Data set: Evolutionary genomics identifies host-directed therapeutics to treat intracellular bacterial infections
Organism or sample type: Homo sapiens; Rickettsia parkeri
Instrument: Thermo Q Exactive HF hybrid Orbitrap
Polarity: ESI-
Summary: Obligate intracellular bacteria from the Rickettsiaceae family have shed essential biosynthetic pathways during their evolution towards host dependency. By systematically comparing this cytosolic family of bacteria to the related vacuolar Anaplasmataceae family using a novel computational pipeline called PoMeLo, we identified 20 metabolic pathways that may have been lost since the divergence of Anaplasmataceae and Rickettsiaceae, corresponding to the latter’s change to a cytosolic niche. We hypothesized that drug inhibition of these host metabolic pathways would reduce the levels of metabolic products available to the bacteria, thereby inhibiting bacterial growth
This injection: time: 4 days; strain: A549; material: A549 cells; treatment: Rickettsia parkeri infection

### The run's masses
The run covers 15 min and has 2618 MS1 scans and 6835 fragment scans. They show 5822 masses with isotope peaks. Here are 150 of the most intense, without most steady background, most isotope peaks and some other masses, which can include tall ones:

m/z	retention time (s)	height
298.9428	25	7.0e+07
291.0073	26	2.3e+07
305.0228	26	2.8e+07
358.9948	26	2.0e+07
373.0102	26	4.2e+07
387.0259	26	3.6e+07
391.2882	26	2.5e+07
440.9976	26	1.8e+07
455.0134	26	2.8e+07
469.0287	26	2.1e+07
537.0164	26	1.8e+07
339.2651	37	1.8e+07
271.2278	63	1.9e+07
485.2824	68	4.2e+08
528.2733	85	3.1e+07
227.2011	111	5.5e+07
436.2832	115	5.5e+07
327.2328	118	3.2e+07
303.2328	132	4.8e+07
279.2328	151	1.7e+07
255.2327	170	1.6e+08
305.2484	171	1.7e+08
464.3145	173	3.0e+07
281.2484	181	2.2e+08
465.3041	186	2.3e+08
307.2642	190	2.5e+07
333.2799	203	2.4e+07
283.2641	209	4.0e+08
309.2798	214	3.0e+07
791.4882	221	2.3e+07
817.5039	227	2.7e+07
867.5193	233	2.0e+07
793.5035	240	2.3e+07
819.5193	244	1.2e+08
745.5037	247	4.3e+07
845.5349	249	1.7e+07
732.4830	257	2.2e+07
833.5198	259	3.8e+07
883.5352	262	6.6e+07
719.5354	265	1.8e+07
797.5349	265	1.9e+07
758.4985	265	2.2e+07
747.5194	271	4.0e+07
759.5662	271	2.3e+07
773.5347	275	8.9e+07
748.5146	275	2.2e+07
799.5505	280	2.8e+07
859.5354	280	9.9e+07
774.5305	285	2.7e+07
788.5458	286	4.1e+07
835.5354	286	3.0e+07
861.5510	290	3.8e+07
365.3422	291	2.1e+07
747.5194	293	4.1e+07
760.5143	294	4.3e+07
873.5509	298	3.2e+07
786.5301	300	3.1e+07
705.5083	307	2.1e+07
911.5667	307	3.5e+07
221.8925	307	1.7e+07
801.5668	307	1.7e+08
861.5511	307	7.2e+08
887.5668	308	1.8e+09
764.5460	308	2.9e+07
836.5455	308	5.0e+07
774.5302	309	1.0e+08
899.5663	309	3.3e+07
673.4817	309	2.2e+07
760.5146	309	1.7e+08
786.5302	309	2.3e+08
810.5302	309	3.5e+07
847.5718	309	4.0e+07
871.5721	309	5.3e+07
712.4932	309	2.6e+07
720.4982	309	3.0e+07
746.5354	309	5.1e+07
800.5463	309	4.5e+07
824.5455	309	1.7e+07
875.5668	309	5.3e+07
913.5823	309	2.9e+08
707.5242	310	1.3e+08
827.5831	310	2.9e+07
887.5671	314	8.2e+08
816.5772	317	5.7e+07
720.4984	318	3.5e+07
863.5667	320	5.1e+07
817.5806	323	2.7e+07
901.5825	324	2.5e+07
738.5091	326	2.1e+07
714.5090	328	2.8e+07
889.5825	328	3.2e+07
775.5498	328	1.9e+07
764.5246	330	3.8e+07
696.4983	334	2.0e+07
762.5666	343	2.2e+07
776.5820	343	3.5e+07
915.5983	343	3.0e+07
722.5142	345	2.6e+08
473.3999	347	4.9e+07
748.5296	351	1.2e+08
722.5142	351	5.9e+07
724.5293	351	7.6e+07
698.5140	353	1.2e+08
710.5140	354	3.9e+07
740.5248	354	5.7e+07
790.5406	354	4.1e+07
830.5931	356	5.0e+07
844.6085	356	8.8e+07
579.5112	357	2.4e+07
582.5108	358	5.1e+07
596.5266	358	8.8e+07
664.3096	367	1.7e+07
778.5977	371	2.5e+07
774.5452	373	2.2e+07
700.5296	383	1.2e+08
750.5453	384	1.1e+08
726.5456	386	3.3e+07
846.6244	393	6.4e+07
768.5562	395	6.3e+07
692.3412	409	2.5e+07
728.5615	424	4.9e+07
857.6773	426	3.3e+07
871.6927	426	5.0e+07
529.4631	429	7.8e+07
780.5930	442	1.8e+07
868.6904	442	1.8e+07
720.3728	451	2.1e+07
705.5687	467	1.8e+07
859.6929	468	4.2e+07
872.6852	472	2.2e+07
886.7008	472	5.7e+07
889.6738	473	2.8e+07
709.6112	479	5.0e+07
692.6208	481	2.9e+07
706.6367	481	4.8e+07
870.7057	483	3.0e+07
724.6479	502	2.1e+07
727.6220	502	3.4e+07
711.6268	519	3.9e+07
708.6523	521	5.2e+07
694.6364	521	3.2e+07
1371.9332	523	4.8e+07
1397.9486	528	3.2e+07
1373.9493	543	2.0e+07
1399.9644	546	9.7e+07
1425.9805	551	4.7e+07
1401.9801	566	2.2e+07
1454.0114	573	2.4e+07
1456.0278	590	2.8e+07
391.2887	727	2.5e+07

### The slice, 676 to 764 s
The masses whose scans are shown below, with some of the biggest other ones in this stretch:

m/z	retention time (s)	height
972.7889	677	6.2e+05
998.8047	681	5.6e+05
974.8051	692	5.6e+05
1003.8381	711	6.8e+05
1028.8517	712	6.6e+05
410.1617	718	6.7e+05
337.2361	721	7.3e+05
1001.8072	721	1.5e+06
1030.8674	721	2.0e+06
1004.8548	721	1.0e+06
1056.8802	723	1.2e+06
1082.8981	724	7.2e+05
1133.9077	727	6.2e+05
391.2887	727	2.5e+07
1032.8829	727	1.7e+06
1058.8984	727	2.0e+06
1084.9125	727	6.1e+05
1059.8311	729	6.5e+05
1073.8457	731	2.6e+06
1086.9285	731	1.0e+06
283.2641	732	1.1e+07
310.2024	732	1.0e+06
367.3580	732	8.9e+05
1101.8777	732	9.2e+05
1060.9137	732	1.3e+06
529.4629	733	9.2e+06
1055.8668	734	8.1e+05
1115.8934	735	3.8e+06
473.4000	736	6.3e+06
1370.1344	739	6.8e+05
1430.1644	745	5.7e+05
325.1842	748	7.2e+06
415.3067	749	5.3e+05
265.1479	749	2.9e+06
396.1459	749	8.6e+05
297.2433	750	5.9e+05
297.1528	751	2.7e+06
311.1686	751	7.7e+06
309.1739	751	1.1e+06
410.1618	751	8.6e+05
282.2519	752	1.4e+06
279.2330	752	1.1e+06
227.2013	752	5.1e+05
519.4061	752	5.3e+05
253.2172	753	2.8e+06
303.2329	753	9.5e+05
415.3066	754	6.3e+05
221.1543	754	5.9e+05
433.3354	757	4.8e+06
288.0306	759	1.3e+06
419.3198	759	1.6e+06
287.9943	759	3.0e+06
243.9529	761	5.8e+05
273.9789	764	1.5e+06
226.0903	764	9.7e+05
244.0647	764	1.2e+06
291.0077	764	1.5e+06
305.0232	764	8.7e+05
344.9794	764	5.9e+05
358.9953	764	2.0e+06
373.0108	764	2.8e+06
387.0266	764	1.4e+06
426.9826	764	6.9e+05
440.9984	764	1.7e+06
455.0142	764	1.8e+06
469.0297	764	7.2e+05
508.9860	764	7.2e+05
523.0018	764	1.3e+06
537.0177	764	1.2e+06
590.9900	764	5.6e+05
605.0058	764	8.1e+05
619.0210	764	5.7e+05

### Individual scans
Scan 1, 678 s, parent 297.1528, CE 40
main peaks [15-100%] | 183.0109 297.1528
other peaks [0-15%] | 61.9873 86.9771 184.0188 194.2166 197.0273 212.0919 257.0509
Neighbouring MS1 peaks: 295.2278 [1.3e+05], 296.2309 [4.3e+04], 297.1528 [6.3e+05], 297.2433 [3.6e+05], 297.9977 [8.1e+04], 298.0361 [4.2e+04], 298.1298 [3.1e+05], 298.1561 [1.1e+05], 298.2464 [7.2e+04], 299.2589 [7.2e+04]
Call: Likely metal adduct ion.

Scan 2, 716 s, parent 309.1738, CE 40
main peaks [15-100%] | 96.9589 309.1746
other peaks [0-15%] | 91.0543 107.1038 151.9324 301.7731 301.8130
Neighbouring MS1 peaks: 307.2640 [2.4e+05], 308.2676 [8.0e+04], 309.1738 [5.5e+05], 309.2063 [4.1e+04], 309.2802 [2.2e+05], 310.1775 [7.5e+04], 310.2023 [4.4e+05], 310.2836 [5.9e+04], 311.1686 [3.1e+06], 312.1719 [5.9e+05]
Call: The ion is C14H29O5S-. This scan alone may not settle the call.

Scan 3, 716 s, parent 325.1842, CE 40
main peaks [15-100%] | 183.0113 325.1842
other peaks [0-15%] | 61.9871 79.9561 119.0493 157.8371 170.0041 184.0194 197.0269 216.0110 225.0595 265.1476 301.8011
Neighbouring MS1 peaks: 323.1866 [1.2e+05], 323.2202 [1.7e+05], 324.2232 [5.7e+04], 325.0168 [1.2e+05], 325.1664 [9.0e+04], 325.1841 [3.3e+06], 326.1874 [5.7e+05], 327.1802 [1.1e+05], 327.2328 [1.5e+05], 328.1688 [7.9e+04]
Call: Tentatively 4-dodecan-6-ylbenzenesulfonic acid, CCCCCCC(CCCCC)c1ccc(S(=O)(=O)O)cc1 or a related isomer (C18H30O3S, [M-H]-). Likely class: Benzene and substituted derivatives.
Fragment ions: m/z 325.1842 C18H29O3S- precursor; m/z 197.0269 C9H9O3S-; m/z 183.0113 C8H7O3S-

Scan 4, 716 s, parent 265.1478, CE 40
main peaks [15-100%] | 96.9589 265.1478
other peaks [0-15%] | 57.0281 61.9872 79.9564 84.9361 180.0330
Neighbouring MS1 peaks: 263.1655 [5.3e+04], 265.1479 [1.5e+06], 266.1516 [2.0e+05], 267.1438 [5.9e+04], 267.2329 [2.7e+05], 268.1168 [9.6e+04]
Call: The ion is C12H25O4S-. This scan alone may not settle the call.

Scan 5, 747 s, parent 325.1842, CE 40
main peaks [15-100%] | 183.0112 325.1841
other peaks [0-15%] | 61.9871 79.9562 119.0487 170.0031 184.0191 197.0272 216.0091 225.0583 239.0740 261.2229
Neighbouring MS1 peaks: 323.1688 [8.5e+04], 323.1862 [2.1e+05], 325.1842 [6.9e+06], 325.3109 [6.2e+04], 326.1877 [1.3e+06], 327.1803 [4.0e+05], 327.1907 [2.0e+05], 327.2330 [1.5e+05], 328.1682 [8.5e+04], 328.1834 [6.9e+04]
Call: Tentatively 4-dodecan-6-ylbenzenesulfonic acid, CCCCCCC(CCCCC)c1ccc(S(=O)(=O)O)cc1 or a related isomer (C18H30O3S, [M-H]-).
Fragment ions: m/z 325.1841 C18H29O3S- precursor; m/z 197.0272 C9H9O3S-; m/z 183.0112 C8H7O3S-

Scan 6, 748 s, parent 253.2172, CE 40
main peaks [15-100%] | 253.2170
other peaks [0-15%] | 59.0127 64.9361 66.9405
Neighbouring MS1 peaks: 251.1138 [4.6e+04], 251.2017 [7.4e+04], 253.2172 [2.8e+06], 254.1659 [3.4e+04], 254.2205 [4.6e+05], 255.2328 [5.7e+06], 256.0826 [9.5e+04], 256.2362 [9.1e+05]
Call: Ion formula probably C16H29O2-. This scan alone may not settle the call.

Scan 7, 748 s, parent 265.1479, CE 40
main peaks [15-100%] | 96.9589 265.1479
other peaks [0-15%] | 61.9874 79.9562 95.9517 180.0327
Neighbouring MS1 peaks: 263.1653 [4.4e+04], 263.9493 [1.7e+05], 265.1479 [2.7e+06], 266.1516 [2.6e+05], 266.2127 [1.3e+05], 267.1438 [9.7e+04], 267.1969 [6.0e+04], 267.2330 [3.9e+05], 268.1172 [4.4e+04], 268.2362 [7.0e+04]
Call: The ion is C12H25O4S-. This scan alone may not settle the call.

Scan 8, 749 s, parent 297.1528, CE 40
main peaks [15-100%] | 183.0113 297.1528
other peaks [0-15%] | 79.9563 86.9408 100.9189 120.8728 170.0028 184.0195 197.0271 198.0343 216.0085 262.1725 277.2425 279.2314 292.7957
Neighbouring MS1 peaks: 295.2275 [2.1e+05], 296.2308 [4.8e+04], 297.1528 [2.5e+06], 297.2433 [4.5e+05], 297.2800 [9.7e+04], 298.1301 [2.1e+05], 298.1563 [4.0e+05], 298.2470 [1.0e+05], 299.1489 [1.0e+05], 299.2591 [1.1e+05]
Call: Ion formula probably C16H25O3S-. This scan alone may not settle the call.
Fragment ions: m/z 297.1528 C16H25O3S- precursor; m/z 197.0271 C9H9O3S-; m/z 184.0195 C8H8O3S-•; m/z 183.0113 C8H7O3S-
Possible structures for C16H26O3S [M-H]- (probability): 0.28 C10-LAS, CCCCCCC(CCC)c1ccc(S(=O)(=O)O)cc1; 0.09 4-decan-3-ylbenzenesulfonic acid, CCCCCCCC(CC)c1ccc(S(=O)(=O)O)cc1; 0.63 none of these

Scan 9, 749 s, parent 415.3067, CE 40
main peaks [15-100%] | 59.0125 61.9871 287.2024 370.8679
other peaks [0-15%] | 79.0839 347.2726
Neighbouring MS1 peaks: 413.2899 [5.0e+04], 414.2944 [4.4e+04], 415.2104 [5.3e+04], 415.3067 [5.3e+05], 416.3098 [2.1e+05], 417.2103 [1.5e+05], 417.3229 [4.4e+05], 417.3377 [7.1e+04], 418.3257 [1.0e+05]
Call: Ion formula probably C23H43O6-. This scan alone may not settle the call.

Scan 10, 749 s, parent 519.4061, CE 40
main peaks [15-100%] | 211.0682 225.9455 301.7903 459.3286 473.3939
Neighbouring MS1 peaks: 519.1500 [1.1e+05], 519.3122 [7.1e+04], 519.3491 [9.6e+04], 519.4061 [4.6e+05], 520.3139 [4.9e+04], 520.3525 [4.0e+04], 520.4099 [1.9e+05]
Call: The ion is C32H55O5-. This scan alone may not settle the call. Some main peaks are unassigned, so the spectrum may be mixed.

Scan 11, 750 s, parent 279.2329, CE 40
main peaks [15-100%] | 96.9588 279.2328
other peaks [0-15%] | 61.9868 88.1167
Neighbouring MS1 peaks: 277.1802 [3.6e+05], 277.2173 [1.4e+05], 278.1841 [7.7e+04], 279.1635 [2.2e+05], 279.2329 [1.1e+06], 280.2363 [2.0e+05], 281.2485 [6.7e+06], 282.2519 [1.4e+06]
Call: The ion is C18H31O2-. This scan alone may not settle the call.

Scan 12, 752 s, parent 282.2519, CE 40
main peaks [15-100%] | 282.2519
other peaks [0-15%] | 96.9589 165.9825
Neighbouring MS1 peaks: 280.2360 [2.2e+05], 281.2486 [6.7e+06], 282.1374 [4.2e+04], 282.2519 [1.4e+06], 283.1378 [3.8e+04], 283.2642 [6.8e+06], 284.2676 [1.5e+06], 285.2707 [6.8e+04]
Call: Ion formula probably C18H33O2-. The selected precursor is its M+1 isotope peak.

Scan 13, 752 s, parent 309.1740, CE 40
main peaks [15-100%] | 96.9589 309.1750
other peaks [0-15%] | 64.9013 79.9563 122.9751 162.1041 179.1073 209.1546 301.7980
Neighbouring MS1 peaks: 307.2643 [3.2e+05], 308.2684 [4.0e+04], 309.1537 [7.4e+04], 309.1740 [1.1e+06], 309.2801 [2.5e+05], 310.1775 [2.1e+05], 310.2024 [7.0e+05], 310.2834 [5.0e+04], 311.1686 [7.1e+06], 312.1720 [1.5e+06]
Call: The ion is C14H29O5S-. This scan alone may not settle the call.

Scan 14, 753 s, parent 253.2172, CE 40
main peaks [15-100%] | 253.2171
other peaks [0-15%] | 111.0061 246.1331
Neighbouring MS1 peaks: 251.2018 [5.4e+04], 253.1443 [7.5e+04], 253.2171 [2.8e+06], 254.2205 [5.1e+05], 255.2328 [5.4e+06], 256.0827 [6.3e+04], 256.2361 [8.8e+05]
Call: The ion is C16H29O2-. This scan alone may not settle the call.

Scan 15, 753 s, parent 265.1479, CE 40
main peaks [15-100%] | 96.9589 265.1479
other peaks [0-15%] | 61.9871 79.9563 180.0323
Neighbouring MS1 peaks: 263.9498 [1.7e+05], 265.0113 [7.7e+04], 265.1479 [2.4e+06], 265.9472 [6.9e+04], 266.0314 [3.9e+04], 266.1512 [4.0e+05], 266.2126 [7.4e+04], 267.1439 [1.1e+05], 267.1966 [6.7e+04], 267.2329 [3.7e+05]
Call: The ion is C12H25O4S-. This scan alone may not settle the call.

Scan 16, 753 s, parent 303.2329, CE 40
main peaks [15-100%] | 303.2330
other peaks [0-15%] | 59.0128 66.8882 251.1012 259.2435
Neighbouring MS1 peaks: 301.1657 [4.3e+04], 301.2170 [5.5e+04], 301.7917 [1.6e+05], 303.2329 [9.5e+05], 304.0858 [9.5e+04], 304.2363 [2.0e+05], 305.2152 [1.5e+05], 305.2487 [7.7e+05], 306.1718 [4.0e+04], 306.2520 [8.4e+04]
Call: Ion formula probably C20H31O2-.
Fragment ions: m/z 303.2330 C20H31O2- precursor; m/z 259.2435 C19H31- (loss of CO2); m/z 59.0128 C2H3O2-

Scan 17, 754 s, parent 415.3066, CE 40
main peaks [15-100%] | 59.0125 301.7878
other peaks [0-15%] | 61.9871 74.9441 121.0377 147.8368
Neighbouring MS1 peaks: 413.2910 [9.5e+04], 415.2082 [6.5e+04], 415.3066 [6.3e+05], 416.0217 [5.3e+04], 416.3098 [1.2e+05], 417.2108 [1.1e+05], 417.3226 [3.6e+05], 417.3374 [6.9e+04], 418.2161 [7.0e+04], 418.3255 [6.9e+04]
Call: Ion formula probably C23H43O6-. This scan alone may not settle the call.

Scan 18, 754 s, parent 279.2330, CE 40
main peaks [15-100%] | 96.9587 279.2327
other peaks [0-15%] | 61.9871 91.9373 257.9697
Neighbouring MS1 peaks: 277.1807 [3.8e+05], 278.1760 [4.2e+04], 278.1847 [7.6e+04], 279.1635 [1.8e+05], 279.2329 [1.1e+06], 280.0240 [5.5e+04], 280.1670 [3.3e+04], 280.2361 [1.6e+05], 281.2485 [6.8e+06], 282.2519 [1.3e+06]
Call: The ion is C18H31O2-. This scan alone may not settle the call.

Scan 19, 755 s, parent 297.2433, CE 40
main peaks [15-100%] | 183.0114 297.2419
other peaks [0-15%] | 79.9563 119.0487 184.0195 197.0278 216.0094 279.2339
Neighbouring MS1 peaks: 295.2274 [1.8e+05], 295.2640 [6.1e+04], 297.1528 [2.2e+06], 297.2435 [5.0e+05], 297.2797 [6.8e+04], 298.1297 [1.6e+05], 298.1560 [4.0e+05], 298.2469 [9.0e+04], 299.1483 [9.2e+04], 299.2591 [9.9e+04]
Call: The ion is C18H33O3-. The spectrum may be mixed.

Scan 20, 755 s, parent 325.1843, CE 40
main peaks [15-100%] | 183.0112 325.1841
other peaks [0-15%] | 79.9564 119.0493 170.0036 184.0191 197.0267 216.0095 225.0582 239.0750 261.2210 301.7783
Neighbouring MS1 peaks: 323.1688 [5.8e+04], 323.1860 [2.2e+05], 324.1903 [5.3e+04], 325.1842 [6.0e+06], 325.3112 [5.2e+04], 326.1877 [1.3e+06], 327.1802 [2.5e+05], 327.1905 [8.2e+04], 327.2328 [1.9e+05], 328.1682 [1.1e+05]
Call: Tentatively 4-dodecan-6-ylbenzenesulfonic acid, CCCCCCC(CCCCC)c1ccc(S(=O)(=O)O)cc1 or a related isomer (C18H30O3S, [M-H]-). Likely class: Benzene and substituted derivatives.
Fragment ions: m/z 325.1841 C18H29O3S- precursor; m/z 197.0267 C9H9O3S-; m/z 183.0112 C8H7O3S-

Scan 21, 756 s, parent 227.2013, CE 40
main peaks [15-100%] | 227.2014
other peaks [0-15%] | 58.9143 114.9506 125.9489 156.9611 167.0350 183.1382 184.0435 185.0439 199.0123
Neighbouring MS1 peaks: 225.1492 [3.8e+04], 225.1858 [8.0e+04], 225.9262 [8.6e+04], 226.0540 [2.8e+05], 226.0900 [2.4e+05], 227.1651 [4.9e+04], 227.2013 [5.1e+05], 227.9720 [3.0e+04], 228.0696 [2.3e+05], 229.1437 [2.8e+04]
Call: Ion formula probably C14H27O2-. This scan alone may not settle the call.

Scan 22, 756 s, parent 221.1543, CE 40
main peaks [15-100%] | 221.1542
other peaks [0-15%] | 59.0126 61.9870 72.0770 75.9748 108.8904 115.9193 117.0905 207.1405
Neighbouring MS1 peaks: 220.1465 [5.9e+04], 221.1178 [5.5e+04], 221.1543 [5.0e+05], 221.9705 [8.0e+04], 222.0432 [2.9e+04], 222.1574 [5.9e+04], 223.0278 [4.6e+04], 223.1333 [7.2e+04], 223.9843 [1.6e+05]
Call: Ion formula probably C14H21O2-. This scan alone may not settle the call.

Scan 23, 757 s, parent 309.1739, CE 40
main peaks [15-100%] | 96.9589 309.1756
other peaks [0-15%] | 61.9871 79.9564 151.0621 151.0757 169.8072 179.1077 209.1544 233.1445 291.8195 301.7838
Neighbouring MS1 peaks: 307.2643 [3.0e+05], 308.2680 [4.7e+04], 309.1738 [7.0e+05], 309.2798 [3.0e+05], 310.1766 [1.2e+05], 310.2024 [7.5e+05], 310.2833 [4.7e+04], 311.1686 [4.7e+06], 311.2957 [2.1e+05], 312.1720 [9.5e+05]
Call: The ion is C14H29O5S-. This scan alone may not settle the call.

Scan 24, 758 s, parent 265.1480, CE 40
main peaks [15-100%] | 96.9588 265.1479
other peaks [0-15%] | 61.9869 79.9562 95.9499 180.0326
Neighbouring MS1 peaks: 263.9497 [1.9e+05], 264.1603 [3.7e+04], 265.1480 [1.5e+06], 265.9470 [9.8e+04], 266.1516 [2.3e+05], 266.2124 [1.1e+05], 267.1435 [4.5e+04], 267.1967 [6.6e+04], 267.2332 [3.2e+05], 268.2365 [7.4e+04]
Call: The ion is C12H25O4S-. This scan alone may not settle the call.

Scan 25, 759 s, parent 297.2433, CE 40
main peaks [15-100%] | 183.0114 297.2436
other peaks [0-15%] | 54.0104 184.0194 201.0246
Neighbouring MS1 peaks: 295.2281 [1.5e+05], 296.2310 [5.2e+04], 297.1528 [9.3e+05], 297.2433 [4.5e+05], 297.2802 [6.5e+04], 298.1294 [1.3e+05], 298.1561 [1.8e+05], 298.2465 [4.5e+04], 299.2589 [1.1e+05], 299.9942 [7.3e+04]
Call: The ion is C18H33O3-. This scan alone may not settle the call. The spectrum may be mixed.

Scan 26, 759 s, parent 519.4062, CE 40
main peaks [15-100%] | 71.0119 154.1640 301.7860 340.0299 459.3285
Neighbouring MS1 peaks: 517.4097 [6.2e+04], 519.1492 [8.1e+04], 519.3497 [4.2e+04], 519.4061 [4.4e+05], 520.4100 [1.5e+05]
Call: Ion formula probably C32H55O5-. This scan alone may not settle the call. Some main peaks are unassigned, so the spectrum may be mixed.

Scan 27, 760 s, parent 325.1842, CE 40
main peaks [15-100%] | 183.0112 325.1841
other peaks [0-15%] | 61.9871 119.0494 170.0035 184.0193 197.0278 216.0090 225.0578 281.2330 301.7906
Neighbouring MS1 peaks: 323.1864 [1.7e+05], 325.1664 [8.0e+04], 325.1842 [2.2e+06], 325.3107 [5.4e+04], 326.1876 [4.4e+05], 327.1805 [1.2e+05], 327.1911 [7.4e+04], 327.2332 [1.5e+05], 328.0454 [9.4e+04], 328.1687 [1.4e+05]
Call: Tentatively 4-dodecan-6-ylbenzenesulfonic acid, CCCCCCC(CCCCC)c1ccc(S(=O)(=O)O)cc1 or a related isomer (C18H30O3S, [M-H]-). Likely class: Benzene and substituted derivatives.
Fragment ions: m/z 325.1841 C18H29O3S- precursor; m/z 197.0278 C9H9O3S-; m/z 183.0112 C8H7O3S-

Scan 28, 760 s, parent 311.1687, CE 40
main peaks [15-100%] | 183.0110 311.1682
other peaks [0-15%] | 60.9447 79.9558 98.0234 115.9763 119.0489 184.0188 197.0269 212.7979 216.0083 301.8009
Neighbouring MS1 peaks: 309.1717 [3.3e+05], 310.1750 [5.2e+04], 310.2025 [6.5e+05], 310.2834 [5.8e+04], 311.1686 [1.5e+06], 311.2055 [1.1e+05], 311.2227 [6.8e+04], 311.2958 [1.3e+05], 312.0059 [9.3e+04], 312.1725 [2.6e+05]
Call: Tentatively C11-LAS, CCCCCCC(CCCC)c1ccc(S(=O)(=O)O)cc1 or a related isomer (C17H28O3S, [M-H]-). This scan alone may not settle the call.
Fragment ions: m/z 311.1682 C17H27O3S- precursor; m/z 197.0269 C9H9O3S-; m/z 183.0110 C8H7O3S-
Possible structures for C17H28O3S [M-H]- (probability): 0.17 C11-LAS, CCCCCCC(CCCC)c1ccc(S(=O)(=O)O)cc1; 0.09 4-undecan-3-ylbenzenesulfonic acid, CCCCCCCCC(CC)c1ccc(S(=O)(=O)O)cc1; 0.04 4-undecylbenzenesulfonic acid, CCCCCCCCCCCc1ccc(S(=O)(=O)O)cc1; 0.70 none of these

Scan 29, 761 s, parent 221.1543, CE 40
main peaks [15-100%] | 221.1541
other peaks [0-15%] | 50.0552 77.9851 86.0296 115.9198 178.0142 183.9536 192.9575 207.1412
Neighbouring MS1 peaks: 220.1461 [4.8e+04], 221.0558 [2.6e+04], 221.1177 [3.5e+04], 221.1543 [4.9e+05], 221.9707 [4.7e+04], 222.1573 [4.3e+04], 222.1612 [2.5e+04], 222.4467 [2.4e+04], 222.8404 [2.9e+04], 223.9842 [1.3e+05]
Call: Ion formula probably C14H21O2-. This scan alone may not settle the call.

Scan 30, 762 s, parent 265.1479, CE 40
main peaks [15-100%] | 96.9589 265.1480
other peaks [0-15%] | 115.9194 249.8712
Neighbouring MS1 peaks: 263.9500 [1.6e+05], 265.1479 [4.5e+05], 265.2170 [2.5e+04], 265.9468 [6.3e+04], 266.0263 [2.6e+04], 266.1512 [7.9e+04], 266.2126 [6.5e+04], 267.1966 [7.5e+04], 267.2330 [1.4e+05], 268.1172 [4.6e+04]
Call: The ion is C12H25O4S-. This scan alone may not settle the call.

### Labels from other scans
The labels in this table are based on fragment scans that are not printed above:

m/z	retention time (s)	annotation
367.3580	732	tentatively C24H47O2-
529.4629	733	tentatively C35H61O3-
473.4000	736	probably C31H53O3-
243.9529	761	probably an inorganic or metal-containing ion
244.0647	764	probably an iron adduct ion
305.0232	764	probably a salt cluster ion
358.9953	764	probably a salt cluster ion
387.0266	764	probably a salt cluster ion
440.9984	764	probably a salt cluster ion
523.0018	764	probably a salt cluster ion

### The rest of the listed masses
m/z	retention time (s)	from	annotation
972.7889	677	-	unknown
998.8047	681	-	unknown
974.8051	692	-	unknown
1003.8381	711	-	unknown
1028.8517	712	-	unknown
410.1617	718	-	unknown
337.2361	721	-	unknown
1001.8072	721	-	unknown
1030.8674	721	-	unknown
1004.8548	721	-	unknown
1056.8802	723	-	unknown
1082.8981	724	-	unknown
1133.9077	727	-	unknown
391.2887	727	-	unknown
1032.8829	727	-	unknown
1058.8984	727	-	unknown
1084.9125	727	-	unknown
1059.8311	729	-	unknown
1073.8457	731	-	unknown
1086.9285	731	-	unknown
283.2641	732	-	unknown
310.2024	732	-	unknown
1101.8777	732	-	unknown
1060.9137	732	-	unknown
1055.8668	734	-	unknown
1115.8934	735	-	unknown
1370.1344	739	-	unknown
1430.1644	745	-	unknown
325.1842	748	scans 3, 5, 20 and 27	tentatively 4-dodecan-6-ylbenzenesulfonic acid or an isomer, C18H30O3S [M-H]-, usually a lab contaminant
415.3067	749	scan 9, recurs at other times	tentatively C23H43O6- (perhaps background, or a peak's tail)
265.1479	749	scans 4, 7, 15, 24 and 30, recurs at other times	probably C12H25O4S- (perhaps background, or a peak's tail)
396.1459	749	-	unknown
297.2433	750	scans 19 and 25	probably C18H33O3- (the spectrum may be mixed)
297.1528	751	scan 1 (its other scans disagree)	probably a metal adduct ion
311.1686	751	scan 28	tentatively C11-LAS or an isomer, C17H28O3S [M-H]-, usually a lab contaminant
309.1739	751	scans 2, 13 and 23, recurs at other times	probably C14H29O5S- (perhaps background, or a peak's tail)
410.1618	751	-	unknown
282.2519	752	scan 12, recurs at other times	perhaps an isotope peak of C18H33O2- (perhaps background, or a peak's tail)
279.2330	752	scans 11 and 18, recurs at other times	probably C18H31O2- (perhaps background, or a peak's tail)
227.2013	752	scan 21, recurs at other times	tentatively C14H27O2- (perhaps background, or a peak's tail)
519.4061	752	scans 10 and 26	probably C32H55O5- (the spectrum may be mixed)
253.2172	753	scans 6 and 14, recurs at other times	tentatively C16H29O2- (perhaps background, or a peak's tail)
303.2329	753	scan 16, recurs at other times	tentatively C20H31O2- (perhaps background, or a peak's tail)
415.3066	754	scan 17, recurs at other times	tentatively C23H43O6- (perhaps background, or a peak's tail)
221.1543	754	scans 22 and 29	tentatively C14H21O2-
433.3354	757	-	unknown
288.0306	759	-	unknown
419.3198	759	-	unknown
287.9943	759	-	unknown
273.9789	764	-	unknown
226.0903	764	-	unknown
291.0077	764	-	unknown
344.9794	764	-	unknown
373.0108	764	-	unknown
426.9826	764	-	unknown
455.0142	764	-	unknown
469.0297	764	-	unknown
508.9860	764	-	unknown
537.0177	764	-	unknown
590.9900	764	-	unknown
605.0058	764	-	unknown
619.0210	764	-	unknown